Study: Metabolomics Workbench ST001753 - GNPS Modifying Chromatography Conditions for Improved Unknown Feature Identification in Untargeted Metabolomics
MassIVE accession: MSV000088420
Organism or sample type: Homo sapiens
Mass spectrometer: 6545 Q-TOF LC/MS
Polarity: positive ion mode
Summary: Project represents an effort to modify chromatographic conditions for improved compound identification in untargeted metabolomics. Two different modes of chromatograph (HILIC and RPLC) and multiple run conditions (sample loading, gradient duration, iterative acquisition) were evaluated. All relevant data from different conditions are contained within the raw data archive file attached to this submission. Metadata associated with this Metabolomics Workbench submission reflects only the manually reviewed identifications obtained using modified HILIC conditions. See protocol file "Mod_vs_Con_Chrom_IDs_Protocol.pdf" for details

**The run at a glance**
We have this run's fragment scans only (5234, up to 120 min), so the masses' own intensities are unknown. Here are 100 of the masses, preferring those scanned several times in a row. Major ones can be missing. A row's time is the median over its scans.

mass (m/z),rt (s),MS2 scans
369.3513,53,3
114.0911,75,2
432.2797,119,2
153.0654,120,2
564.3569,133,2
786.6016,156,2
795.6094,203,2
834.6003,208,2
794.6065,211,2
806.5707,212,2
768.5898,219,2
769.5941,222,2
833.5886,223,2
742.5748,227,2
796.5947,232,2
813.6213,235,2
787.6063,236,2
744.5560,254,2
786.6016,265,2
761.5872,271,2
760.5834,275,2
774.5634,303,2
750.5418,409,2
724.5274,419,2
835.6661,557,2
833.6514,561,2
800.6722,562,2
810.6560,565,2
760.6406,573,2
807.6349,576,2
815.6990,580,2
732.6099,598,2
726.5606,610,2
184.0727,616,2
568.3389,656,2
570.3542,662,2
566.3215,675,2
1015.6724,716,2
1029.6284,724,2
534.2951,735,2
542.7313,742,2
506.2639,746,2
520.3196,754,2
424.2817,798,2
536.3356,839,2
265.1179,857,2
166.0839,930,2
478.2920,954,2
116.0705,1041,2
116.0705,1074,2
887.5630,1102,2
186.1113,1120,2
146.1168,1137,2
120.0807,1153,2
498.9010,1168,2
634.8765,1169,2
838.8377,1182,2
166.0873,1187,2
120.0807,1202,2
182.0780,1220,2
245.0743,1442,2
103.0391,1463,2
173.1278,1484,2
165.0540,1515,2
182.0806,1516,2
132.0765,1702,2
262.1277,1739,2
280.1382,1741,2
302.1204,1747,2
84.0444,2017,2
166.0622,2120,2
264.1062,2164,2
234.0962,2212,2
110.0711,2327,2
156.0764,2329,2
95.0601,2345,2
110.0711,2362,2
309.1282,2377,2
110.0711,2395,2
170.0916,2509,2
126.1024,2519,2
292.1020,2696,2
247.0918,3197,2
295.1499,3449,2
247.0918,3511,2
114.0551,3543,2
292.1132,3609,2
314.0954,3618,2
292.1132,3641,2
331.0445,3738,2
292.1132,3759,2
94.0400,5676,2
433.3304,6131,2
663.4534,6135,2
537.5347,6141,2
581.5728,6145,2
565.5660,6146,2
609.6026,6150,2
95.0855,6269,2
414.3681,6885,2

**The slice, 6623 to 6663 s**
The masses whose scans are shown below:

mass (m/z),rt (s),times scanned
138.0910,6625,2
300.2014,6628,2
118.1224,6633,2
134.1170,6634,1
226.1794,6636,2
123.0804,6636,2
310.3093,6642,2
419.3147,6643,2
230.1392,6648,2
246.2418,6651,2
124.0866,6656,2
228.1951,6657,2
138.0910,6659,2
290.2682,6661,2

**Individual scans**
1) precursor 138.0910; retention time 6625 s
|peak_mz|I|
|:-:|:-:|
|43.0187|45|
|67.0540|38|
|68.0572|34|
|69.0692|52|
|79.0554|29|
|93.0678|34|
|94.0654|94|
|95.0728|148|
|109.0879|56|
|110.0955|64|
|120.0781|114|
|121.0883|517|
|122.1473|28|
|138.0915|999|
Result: Ion C8H12NO+, likely [M+H]+ of C8H11NO; structure open.
Chance of each structure: 2,4,6-Trimethylpyridine 1-oxide, Cc1cc(C)[n+]([O-])c(C)c1 as [M+H]+: 0.25; 1-hydroxy-2,4,5-trimethylpyridin-1-ium, Cc1cc(C)[n+](O)cc1C as [M]+: 0.13; 1-hydroxy-2,3,6-trimethylpyridin-1-ium, Cc1ccc(C)[n+](O)c1C as [M]+: 0.09; 1-hydroxy-2,3,4-trimethylpyridin-1-ium, Cc1cc[n+](O)c(C)c1C as [M]+: 0.07; 2,3,5-trimethyl-1-oxidopyridin-1-ium, Cc1cc(C)c(C)[n+]([O-])c1 as [M+H]+: 0.04; not listed: 0.42
Peaks: 43.0187 C2H3O+ (loss of C6H9N); 67.0540 C5H7+ (loss of C3H5NO); 69.0692 C5H9+ (loss of C3H3NO); 94.0654 C6H8N+ (loss of C2H4O); 110.0955 C7H12N+ (loss of CO); 121.0883 C8H11N+•; 138.0915 C8H12NO+ precursor

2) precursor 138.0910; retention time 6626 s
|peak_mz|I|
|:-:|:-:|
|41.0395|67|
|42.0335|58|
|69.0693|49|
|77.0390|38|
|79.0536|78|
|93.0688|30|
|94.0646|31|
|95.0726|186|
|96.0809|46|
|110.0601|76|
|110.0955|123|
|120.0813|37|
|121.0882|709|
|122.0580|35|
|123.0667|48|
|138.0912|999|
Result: Ion C8H12NO+, likely [M+H]+ of C8H11NO; structure open.
Chance of each structure: 2,4,6-Trimethylpyridine 1-oxide, Cc1cc(C)[n+]([O-])c(C)c1 as [M+H]+: 0.25; 1-hydroxy-2,4,5-trimethylpyridin-1-ium, Cc1cc(C)[n+](O)cc1C as [M]+: 0.13; 1-hydroxy-2,3,6-trimethylpyridin-1-ium, Cc1ccc(C)[n+](O)c1C as [M]+: 0.09; 1-hydroxy-2,3,4-trimethylpyridin-1-ium, Cc1cc[n+](O)c(C)c1C as [M]+: 0.07; 2,3,5-trimethyl-1-oxidopyridin-1-ium, Cc1cc(C)c(C)[n+]([O-])c1 as [M+H]+: 0.04; not listed: 0.42
Peaks: 42.0335 C2H4N+ (loss of C6H8O); 69.0693 C5H9+ (loss of C3H3NO); 77.0390 C6H5+ (loss of C2H7NO); 79.0536 C6H7+ (loss of C2H5NO); 93.0688 C7H9+ (loss of CH3NO); 94.0646 C6H8N+ (loss of C2H4O); 96.0809 C6H10N+ (loss of C2H2O); 110.0601 C6H8NO+ (loss of C2H4); 110.0955 C7H12N+ (loss of CO); 120.0813 C8H10N+ (loss of H2O); 121.0882 C8H11N+•; 138.0912 C8H12NO+ precursor

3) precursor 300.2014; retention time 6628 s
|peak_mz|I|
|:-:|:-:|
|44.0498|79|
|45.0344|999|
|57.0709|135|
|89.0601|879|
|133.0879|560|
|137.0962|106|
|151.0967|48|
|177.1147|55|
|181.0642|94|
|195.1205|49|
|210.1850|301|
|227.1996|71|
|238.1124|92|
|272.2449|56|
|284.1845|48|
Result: Ion formula C12H30NO7+; adduct and structure open.
Peaks: 45.0344 C2H5O+; 89.0601 C4H9O2+; 137.0962 C9H13O+; 151.0967 C6H15O4+

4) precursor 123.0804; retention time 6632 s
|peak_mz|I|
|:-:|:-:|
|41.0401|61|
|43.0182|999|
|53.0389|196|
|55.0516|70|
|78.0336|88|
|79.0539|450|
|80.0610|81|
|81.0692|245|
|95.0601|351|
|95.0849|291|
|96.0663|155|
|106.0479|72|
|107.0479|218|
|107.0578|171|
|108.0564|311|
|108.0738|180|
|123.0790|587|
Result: Ion formula C8H11O+; adduct and structure open.
Peaks: 43.0182 C2H3O+ (loss of C6H8); 53.0389 C4H5+ (loss of C4H6O); 79.0539 C6H7+ (loss of C2H4O); 81.0692 C6H9+ (loss of C2H2O); 95.0849 C7H11+ (loss of CO); 108.0564 C7H8O+•; 123.0790 C8H11O+ precursor

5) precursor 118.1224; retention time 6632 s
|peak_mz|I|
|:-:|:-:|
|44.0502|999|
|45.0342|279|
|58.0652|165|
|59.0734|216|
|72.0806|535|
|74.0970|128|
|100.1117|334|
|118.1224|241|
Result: Putatively N,N-Diethylethanolamine (C6H15NO, [M+H]+): CCN(CC)CCO.
Peaks: 44.0502 C2H6N+ (loss of C4H10O); 45.0342 C2H5O+ (loss of C4H11N); 58.0652 C3H8N+ (loss of C3H8O); 72.0806 C4H10N+ (loss of C2H6O); 74.0970 C4H12N+ (loss of C2H4O); 100.1117 C6H14N+ (loss of H2O); 118.1224 C6H16NO+ precursor

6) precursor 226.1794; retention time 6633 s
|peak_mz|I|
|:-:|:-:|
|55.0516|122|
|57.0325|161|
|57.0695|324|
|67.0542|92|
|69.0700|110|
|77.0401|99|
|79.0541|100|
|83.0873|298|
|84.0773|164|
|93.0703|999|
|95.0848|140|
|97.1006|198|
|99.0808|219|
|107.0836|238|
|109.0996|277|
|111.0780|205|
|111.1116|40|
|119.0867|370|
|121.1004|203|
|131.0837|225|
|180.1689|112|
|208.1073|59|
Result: Ion formula C13H24NO2+; adduct and structure open.
Peaks: 57.0325 C3H5O+; 57.0695 C4H9+; 67.0542 C5H7+; 69.0700 C5H9+; 79.0541 C6H7+; 93.0703 C7H9+; 95.0848 C7H11+; 97.1006 C7H13+; 99.0808 C6H11O+; 121.1004 C9H13+

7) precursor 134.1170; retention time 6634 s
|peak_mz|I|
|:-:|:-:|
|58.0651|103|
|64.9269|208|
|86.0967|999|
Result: Ion C6H16NO2+, likely [M+H]+ of C6H15NO2; structure open.
Peaks: 58.0651 C3H8N+ (loss of C3H8O2); 86.0967 C5H12N+ (loss of CH4O2)

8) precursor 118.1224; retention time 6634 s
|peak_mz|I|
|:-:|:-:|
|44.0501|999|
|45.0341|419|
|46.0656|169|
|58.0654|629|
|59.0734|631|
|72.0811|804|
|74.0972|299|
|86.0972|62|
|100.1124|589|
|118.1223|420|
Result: Putatively N,N-Diethylethanolamine (C6H15NO, [M+H]+): CCN(CC)CCO. Compound class: Organic nitrogen compounds / Organonitrogen compounds.
Peaks: 44.0501 C2H6N+ (loss of C4H10O); 45.0341 C2H5O+ (loss of C4H11N); 46.0656 C2H8N+ (loss of C4H8O); 58.0654 C3H8N+ (loss of C3H8O); 72.0811 C4H10N+ (loss of C2H6O); 74.0972 C4H12N+ (loss of C2H4O); 100.1124 C6H14N+ (loss of H2O); 118.1223 C6H16NO+ precursor

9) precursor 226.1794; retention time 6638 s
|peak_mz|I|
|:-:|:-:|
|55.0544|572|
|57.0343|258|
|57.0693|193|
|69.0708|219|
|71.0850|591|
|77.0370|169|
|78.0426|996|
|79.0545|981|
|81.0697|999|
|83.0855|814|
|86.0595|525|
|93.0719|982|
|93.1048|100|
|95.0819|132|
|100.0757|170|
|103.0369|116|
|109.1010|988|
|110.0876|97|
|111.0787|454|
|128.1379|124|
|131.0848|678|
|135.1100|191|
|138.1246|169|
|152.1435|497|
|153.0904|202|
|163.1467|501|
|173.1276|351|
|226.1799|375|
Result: Ion formula C13H24NO2+; adduct and structure open.
Peaks: 55.0544 C4H7+; 57.0343 C3H5O+; 57.0693 C4H9+; 71.0850 C5H11+; 79.0545 C6H7+; 81.0697 C6H9+; 83.0855 C6H11+; 86.0595 C4H8NO+; 100.0757 C5H10NO+; 109.1010 C8H13+; 131.0848 C10H11+; 152.1435 C10H18N+ (loss of C3H6O2); 153.0904 C9H13O2+ (loss of C4H11N); 226.1799 C13H24NO2+ precursor

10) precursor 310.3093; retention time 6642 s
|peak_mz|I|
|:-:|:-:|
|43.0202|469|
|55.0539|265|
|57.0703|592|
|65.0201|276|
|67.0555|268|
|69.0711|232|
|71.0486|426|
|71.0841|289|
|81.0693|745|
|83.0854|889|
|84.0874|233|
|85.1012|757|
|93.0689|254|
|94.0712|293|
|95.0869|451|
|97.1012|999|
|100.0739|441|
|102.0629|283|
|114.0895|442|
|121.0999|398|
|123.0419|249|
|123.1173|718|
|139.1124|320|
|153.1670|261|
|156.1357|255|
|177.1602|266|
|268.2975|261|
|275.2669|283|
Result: Ion formula C20H40NO+; adduct and structure open.
Peaks: 55.0539 C4H7+; 57.0703 C4H9+; 71.0486 C4H7O+; 81.0693 C6H9+; 83.0854 C6H11+; 85.1012 C6H13+; 93.0689 C7H9+; 97.1012 C7H13+; 123.1173 C9H15+; 139.1124 C9H15O+

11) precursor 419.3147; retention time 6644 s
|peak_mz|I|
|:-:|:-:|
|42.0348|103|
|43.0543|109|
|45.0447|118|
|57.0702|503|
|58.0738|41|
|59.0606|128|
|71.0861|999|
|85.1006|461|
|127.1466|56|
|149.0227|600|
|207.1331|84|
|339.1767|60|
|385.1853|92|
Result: [M+H]+, C26H42O4, CC(CCOC(=O)c1ccccc1C(=O)OCCC(C)CC(C)(C)C)CC(C)(C)C, Bis(3,5,5-trimethylhexyl) phthalate [level 2] A positional isomer or stereoisomer could give the same spectrum.
Peaks: 43.0543 C3H7+; 57.0702 C4H9+; 71.0861 C5H11+; 85.1006 C6H13+; 149.0227 C8H5O3+

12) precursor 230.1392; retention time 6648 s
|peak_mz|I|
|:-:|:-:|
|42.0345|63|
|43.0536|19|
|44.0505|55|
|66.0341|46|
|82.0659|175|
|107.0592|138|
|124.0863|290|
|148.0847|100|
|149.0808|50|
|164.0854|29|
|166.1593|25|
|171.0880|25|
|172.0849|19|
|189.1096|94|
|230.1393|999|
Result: Ion formula C12H16N5+; adduct and structure open. Class: Diazines.
Peaks: 42.0345 C2H4N+; 43.0536 C3H7+; 66.0341 C4H4N+; 82.0659 C5H8N+; 107.0592 C6H7N2+; 124.0863 C6H10N3+; 230.1393 C12H16N5+ precursor

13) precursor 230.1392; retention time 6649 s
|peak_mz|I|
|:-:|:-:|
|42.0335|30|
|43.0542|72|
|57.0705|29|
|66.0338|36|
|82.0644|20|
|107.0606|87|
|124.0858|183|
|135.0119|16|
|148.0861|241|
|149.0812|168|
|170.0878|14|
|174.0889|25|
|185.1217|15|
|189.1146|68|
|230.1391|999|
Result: Ion formula C12H16N5+; adduct and structure open. Class: Diazines.
Peaks: 42.0335 C2H4N+; 43.0542 C3H7+; 57.0705 C4H9+; 66.0338 C4H4N+; 82.0644 C5H8N+; 107.0606 C6H7N2+; 124.0858 C6H10N3+; 148.0861 C8H10N3+ (loss of C4H6N2); 149.0812 C7H9N4+ (loss of C5H7N); 174.0889 C9H10N4+•; 230.1391 C12H16N5+ precursor

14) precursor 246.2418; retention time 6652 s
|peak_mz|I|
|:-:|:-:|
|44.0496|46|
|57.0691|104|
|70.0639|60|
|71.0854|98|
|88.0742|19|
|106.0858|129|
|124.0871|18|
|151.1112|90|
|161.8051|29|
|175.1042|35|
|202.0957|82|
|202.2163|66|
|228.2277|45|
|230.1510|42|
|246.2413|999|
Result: Ion C14H32NO2+, likely [M+H]+ of C14H31NO2; structure open.
Chance of each structure: 2-[decyl(2-hydroxyethyl)amino]ethanol, CCCCCCCCCCN(CCO)CCO as [M+H]+: 0.34; Myristic acid, CCCCCCCCCCCCCC(=O)O as [M+NH4]+: 0.10; 2-[2-butylhexyl(2-hydroxyethyl)amino]ethanol, CCCCC(CCCC)CN(CCO)CCO as [M+H]+: 0.04; not listed: 0.52
Peaks: 44.0496 C2H6N+; 57.0691 C4H9+; 71.0854 C5H11+; 106.0858 C4H12NO2+; 202.2163 C12H28NO+ (loss of C2H4O); 246.2413 C14H32NO2+ precursor

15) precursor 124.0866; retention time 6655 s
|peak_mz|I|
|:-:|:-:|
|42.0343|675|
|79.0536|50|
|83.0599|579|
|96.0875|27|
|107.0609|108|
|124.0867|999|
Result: Ion formula C6H10N3+; adduct and structure open.
Peaks: 42.0343 C2H4N+ (loss of C4H6N2); 83.0599 C4H7N2+ (loss of C2H3N); 107.0609 C6H7N2+ (loss of NH3); 124.0867 C6H10N3+ precursor

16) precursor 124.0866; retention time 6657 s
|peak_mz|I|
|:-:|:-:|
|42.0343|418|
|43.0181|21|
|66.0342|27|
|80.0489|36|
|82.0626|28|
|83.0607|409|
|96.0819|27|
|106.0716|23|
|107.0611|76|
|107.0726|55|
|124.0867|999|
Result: Ion formula C6H10N3+; adduct and structure open.
Peaks: 42.0343 C2H4N+ (loss of C4H6N2); 66.0342 C4H4N+ (loss of C2H6N2); 80.0489 C5H6N+ (loss of CH4N2); 83.0607 C4H7N2+ (loss of C2H3N); 107.0611 C6H7N2+ (loss of NH3); 124.0867 C6H10N3+ precursor

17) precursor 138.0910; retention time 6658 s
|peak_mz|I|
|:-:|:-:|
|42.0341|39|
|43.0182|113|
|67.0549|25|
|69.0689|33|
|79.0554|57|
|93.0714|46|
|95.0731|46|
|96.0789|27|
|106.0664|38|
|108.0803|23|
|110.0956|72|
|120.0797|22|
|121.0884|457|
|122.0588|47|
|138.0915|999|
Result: Ion C8H12NO+, likely [M+H]+ of C8H11NO; structure open.
Chance of each structure: 2,4,6-Trimethylpyridine 1-oxide, Cc1cc(C)[n+]([O-])c(C)c1 as [M+H]+: 0.25; 1-hydroxy-2,4,5-trimethylpyridin-1-ium, Cc1cc(C)[n+](O)cc1C as [M]+: 0.13; 1-hydroxy-2,3,6-trimethylpyridin-1-ium, Cc1ccc(C)[n+](O)c1C as [M]+: 0.09; 1-hydroxy-2,3,4-trimethylpyridin-1-ium, Cc1cc[n+](O)c(C)c1C as [M]+: 0.07; 2,3,5-trimethyl-1-oxidopyridin-1-ium, Cc1cc(C)c(C)[n+]([O-])c1 as [M+H]+: 0.04; not listed: 0.42
Peaks: 42.0341 C2H4N+ (loss of C6H8O); 43.0182 C2H3O+ (loss of C6H9N); 67.0549 C5H7+ (loss of C3H5NO); 69.0689 C5H9+ (loss of C3H3NO); 108.0803 C7H10N+ (loss of CH2O); 110.0956 C7H12N+ (loss of CO); 120.0797 C8H10N+ (loss of H2O); 121.0884 C8H11N+•; 122.0588 C7H8NO+ (loss of CH4); 138.0915 C8H12NO+ precursor

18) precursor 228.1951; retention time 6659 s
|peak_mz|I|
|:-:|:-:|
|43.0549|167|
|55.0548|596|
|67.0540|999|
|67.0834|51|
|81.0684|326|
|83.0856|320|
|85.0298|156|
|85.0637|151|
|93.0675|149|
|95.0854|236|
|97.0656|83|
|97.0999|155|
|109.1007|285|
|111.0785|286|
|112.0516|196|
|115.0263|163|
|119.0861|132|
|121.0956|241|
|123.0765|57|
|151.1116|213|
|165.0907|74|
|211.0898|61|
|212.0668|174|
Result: Ion formula C13H26NO2+; adduct and structure open.
Peaks: 43.0549 C3H7+; 55.0548 C4H7+; 67.0540 C5H7+; 83.0856 C6H11+; 85.0637 C5H9O+; 95.0854 C7H11+; 109.1007 C8H13+; 119.0861 C9H11+; 151.1116 C10H15O+

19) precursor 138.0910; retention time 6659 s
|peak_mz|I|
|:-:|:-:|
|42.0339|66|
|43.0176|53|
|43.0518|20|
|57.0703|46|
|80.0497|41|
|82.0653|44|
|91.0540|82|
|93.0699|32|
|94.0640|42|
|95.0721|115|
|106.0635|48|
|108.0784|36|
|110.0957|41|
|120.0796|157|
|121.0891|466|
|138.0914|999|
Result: Ion C8H12NO+, likely [M+H]+ of C8H11NO; structure open.
Chance of each structure: 2,4,6-Trimethylpyridine 1-oxide, Cc1cc(C)[n+]([O-])c(C)c1 as [M+H]+: 0.25; 1-hydroxy-2,4,5-trimethylpyridin-1-ium, Cc1cc(C)[n+](O)cc1C as [M]+: 0.13; 1-hydroxy-2,3,6-trimethylpyridin-1-ium, Cc1ccc(C)[n+](O)c1C as [M]+: 0.09; 1-hydroxy-2,3,4-trimethylpyridin-1-ium, Cc1cc[n+](O)c(C)c1C as [M]+: 0.07; 2,3,5-trimethyl-1-oxidopyridin-1-ium, Cc1cc(C)c(C)[n+]([O-])c1 as [M+H]+: 0.04; not listed: 0.42
Peaks: 42.0339 C2H4N+ (loss of C6H8O); 43.0176 C2H3O+ (loss of C6H9N); 57.0703 C4H9+ (loss of C4H3NO); 80.0497 C5H6N+ (loss of C3H6O); 82.0653 C5H8N+ (loss of C3H4O); 91.0540 C7H7+ (loss of CH5NO); 93.0699 C7H9+ (loss of CH3NO); 94.0640 C6H8N+ (loss of C2H4O); 110.0957 C7H12N+ (loss of CO); 120.0796 C8H10N+ (loss of H2O); 121.0891 C8H11N+•; 138.0914 C8H12NO+ precursor

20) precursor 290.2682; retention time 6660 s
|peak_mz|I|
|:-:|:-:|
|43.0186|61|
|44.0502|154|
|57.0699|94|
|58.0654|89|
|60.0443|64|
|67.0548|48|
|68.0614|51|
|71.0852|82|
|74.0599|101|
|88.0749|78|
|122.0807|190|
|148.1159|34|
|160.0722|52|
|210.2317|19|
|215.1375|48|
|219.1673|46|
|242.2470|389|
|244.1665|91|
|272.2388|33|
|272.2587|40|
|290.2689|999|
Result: Ion formula C16H36NO3+; adduct and structure open.
Peaks: 43.0186 C2H3O+; 44.0502 C2H6N+; 57.0699 C4H9+; 58.0654 C3H8N+; 60.0443 C2H6NO+; 67.0548 C5H7+; 71.0852 C5H11+; 74.0599 C3H8NO+; 88.0749 C4H10NO+; 122.0807 C4H12NO3+; 242.2470 C15H32NO+ (loss of CH4O2); 272.2587 C16H34NO2+ (loss of H2O); 290.2689 C16H36NO3+ precursor

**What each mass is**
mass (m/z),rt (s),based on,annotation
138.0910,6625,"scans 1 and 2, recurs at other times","probably C8H11NO [M+H]+ (perhaps background, or a peak's tail)"
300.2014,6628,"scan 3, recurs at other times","C12H30NO7+ (perhaps background, or a peak's tail)"
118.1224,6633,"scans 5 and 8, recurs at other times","putatively N,N-Diethylethanolamine, C6H15NO [M+H]+, usually a lab contaminant (perhaps background, or a peak's tail)"
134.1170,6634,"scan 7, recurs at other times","probably C6H15NO2 [M+H]+ (perhaps background, or a peak's tail)"
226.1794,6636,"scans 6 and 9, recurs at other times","C13H24NO2+ (perhaps background, or a peak's tail)"
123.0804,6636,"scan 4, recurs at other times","C8H11O+ (perhaps background, or a peak's tail)"
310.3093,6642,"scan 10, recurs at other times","C20H40NO+ (perhaps background, or a peak's tail)"
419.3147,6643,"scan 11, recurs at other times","putatively Bis(3,5,5-trimethylhexyl) phthalate or an isomer, C26H42O4 [M+H]+, usually a lab contaminant (perhaps background, or a peak's tail)"
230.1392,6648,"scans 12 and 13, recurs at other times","C12H16N5+ (perhaps background, or a peak's tail)"
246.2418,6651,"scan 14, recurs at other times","probably C14H31NO2 [M+H]+ (perhaps background, or a peak's tail)"
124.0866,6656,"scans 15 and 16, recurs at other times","C6H10N3+ (perhaps background, or a peak's tail)"
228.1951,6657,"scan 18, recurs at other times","C13H26NO2+ (perhaps background, or a peak's tail)"
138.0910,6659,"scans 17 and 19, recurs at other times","probably C8H11NO [M+H]+ (perhaps background, or a peak's tail)"
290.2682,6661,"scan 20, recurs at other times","C16H36NO3+ (perhaps background, or a peak's tail)"